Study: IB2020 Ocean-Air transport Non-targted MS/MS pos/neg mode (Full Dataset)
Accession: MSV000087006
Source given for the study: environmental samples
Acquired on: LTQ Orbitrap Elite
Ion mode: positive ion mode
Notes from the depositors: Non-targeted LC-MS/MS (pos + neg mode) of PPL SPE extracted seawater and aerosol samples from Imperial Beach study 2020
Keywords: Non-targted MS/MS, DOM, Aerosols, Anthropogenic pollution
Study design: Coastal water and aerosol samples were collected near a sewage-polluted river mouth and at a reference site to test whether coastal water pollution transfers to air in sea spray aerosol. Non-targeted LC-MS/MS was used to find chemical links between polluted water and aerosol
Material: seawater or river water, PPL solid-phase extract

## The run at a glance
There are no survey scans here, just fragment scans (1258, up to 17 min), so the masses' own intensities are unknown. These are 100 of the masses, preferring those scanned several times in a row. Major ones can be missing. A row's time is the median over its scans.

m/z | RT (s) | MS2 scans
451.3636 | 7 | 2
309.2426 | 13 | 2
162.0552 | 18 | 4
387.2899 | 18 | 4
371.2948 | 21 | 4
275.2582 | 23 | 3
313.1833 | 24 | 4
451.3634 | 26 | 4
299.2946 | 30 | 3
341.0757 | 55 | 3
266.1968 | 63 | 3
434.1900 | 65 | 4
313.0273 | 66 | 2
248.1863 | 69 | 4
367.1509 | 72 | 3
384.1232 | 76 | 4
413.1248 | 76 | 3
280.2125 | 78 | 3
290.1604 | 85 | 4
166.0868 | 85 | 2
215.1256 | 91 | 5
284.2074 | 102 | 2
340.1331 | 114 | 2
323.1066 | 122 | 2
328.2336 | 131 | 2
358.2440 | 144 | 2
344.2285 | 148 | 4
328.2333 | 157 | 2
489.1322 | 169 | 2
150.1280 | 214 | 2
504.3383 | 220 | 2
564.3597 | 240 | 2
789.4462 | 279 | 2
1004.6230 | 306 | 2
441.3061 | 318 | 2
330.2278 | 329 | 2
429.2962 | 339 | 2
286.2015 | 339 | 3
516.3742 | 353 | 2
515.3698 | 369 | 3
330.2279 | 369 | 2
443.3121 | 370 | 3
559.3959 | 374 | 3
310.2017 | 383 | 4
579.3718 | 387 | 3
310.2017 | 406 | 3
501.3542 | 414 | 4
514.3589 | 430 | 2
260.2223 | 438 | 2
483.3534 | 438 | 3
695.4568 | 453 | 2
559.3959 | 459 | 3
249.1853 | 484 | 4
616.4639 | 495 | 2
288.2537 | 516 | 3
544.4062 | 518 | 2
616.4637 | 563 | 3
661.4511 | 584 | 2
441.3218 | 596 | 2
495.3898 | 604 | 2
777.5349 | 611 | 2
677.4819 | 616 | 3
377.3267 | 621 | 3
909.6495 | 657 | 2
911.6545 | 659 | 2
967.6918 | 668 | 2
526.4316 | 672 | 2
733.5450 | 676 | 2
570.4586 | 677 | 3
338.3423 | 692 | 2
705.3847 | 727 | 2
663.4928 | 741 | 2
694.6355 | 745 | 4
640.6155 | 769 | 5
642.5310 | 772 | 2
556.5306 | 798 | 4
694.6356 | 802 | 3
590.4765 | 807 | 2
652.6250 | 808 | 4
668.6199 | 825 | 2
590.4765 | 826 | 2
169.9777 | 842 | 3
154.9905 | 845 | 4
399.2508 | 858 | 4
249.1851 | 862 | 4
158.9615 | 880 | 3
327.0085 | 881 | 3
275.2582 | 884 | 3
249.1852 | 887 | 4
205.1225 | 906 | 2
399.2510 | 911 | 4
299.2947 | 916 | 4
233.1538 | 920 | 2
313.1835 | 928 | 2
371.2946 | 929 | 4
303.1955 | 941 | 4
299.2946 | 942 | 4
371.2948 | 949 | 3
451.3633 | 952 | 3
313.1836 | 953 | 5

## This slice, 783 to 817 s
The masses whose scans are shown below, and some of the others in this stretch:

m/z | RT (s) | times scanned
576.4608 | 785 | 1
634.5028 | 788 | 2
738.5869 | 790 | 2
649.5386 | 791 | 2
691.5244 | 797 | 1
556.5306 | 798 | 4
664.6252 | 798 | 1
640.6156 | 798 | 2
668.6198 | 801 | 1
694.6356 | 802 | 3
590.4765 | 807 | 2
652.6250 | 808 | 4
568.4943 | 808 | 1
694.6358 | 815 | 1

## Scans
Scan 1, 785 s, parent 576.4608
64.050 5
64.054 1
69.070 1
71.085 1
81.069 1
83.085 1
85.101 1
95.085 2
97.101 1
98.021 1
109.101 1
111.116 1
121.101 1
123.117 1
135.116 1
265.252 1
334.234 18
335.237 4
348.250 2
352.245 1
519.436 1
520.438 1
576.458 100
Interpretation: Ion C33H63NNaO5+, likely [M+Na]+ of C33H63NO5; structure open. Class: Carboxylic acids and derivatives.
Ranked candidates for C33H63NO5 [M+Na]+:
- 29% Topostin B-553, CCCCCCCCCCCCCC(CC(=O)NCC(=O)O)OC(=O)CCCCCCCCCCCC(C)C
- 26% NAGly 15:0/16:0, CCCCCCCCCCCCCCC(=O)OC(CCCCCCCC)CCCCCCC(=O)NCC(=O)O
- 8% CC(C)CCCCCCCCCCCC(=O)OC(CCCCCCCCCCC(C)C)CC(=O)NCC(=O)O
- 5% CC(C)CCCCCCCCCCCC(CC(=O)NCC(=O)O)OC(=O)CCCCCCCCCCC(C)C
- 32% not listed

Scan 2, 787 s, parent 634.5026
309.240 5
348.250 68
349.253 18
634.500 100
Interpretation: [M+Na]+ of C36H69NO6; a weak lead is CC(C)CCCCCCCCCCCC(O)CC(=O)OC(CCCCCCCCCCCC(C)C)CC(=O)NCC(=O)O or something close to it. Class: Carboxylic acids and derivatives.

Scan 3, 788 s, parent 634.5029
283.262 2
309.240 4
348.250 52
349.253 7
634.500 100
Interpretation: Fragments: 348.250 C19H35NNaO3+, 309.240 C17H34NaO3+. [M+Na]+ of C36H69NO6; a weak lead is CC(C)CCCCCCCCCCCC(O)CC(=O)OC(CCCCCCCCCCCC(C)C)CC(=O)NCC(=O)O or something close to it. Class: Carboxylic acids and derivatives.

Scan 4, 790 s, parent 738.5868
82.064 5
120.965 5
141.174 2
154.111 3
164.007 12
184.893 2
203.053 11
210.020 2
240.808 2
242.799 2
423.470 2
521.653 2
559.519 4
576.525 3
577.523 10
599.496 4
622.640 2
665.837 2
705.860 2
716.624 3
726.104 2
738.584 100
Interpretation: [M+Na]+ of HexCer 35:0;O2, C41H81NO8.

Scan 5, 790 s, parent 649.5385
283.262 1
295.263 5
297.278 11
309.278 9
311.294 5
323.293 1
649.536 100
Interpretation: Ranked ion formulas (unconfirmed): C40H73O6+ 0.35; C38H74NaO6+ 0.09. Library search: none.

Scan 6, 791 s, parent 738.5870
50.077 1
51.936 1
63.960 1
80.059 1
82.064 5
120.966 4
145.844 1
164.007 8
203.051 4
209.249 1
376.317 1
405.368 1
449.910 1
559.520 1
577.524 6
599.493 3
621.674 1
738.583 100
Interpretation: Probably HexCer 35:0;O2, C41H81NO8, as [M+Na]+. This scan alone may not settle the call.

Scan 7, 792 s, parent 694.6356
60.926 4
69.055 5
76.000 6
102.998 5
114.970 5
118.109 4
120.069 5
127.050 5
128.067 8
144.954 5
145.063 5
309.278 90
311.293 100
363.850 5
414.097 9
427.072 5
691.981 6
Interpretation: Fragments: 311.293 C20H39O2+, 309.278 C20H37O2+, 145.063 C10H9O+. Tentative composition C43H84NO5+.

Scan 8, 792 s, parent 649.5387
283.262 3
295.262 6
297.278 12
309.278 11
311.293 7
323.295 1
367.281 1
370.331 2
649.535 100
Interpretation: Ranked ion formulas (unconfirmed): C38H74NaO6+ 0.19. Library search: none.

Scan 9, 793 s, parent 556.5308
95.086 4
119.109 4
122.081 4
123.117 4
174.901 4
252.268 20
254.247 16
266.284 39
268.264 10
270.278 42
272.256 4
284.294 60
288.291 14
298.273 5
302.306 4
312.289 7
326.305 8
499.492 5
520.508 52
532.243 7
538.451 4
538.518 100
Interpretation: Precursor loses H2O to 538.518, 2 H2O to 520.508. Fragment formulas: 538.518 C34H68NO3+, 284.294 C18H38NO+. Ion C34H70NO4+, likely [M+H]+ of C34H69NO4; structure open. Class: Sphingolipids.

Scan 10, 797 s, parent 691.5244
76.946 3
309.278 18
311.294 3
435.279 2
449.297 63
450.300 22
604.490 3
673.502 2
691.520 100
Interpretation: Ion C38H72N2NaO7+, likely [M+Na]+ of C38H72N2O7; structure open.
Ranked candidates for C38H72N2O7 [M+Na]+:
- 10% CC(C)CCCCCCCCCCCC(=O)OC(CCCCCCCCCCCC(C)C)CC(=O)NCCC(=O)NC(CO)C(=O)O
- 10% COC(=O)C(CO)NC(=O)CNC(=O)CC(CCCCCCCCCCCC(C)C)OC(=O)CCCCCCCCCCCC(C)C (in silico)
- 4% CC(C)CCCCCCCCCCCC(=O)OC(CCCCCCCCCCCC(C)C)CC(=O)NCC(=O)NC(C(=O)O)C(C)O
- 3% CC(C)CCCCCCCCCCCCC(CC(=O)NCC(=O)NC(CO)C(=O)O)OC(=O)CCCCCCCCCCCC(C)C (in silico)
- 73% not listed

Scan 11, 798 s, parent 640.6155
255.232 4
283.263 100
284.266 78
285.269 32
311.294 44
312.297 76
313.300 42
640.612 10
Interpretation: Tentative composition C40H80NO4+. What was isolated is the M+2 isotope of that ion.

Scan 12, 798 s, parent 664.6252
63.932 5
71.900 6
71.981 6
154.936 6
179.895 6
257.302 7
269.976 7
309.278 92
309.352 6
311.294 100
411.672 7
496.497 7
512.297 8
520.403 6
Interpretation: Tentative composition C42H82NO4+.

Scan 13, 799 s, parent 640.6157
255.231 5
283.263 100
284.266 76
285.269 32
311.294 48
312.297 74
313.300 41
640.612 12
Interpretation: Ion formula C40H80NO4+; adduct and structure open. What was isolated is the M+2 isotope of that ion.

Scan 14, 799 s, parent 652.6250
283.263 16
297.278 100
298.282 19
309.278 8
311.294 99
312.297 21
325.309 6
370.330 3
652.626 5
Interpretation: Tentative composition C41H82NO4+.

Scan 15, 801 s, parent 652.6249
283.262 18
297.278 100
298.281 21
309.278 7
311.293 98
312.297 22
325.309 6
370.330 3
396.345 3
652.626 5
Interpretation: Assigned ions: 311.293 C20H39O2+, 297.278 C19H37O2+, 283.262 C18H35O2+. Tentative composition C41H82NO4+.

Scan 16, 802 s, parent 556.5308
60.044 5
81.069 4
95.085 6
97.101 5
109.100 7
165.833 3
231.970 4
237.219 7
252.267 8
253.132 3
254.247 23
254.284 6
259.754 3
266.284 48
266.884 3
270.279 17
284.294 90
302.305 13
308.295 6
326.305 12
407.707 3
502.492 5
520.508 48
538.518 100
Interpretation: Precursor loses H2O to 538.518, 2 H2O to 520.508. Assigned product ions: 538.518 C34H68NO3+, 520.508 C34H66NO2+, 284.294 C18H38NO+. Probably Cer 34:0;O3, C34H69NO4, as [M+H]+.

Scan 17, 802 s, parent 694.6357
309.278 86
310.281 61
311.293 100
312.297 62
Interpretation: Tentative composition C43H84NO5+.

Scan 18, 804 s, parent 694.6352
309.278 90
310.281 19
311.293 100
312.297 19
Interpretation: Assigned ions: 311.293 C20H39O2+, 309.278 C20H37O2+. Tentative composition C43H84NO5+.
Ranked candidates for C43H84NO5 [M]+:
- 48% CCCCCCCCC=CCCCCCCCC(=O)OCC[N+](C)(CCO)CCOC(=O)CCCCCCCCCCCCCCCCC
- 52% not listed

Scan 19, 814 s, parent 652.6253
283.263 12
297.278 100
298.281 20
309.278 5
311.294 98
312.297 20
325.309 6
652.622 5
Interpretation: Tentative composition C41H82NO4+.

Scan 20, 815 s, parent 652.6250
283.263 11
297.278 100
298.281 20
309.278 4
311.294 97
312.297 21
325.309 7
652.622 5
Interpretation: Tentative composition C41H82NO4+.

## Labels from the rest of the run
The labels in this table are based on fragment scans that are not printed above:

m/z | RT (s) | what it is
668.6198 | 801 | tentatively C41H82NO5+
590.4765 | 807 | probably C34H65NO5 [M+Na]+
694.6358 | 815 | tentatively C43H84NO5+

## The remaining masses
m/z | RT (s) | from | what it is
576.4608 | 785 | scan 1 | probably C33H63NO5 [M+Na]+
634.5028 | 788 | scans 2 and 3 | tentatively CC(C)CCCCCCCCCCCC(O)CC(=O)OC(CCCCCCCCCCCC(C)C)CC(=O)NCC(=O)O or an isomer, C36H69NO6 [M+Na]+
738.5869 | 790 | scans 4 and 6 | likely HexCer 35:0;O2, C41H81NO8 [M+Na]+
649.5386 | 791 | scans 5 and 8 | no label
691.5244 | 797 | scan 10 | probably C38H72N2O7 [M+Na]+
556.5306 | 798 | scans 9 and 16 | likely Cer 34:0;O3, C34H69NO4 [M+H]+
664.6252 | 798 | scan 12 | tentatively C42H82NO4+
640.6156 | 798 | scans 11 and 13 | perhaps an isotope peak of C40H80NO4+
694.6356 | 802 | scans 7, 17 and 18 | tentatively C43H84NO5+
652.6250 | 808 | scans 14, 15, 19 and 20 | tentatively C41H82NO4+
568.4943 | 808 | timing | probably [M+H]+ of the molecule that gives 590.4765 (C34H65NO5)

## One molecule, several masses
- At 807 s, 2 masses probably come from one molecule, C34H65NO5: 590.4765 [M+Na]+ and 568.4943 [M+H]+.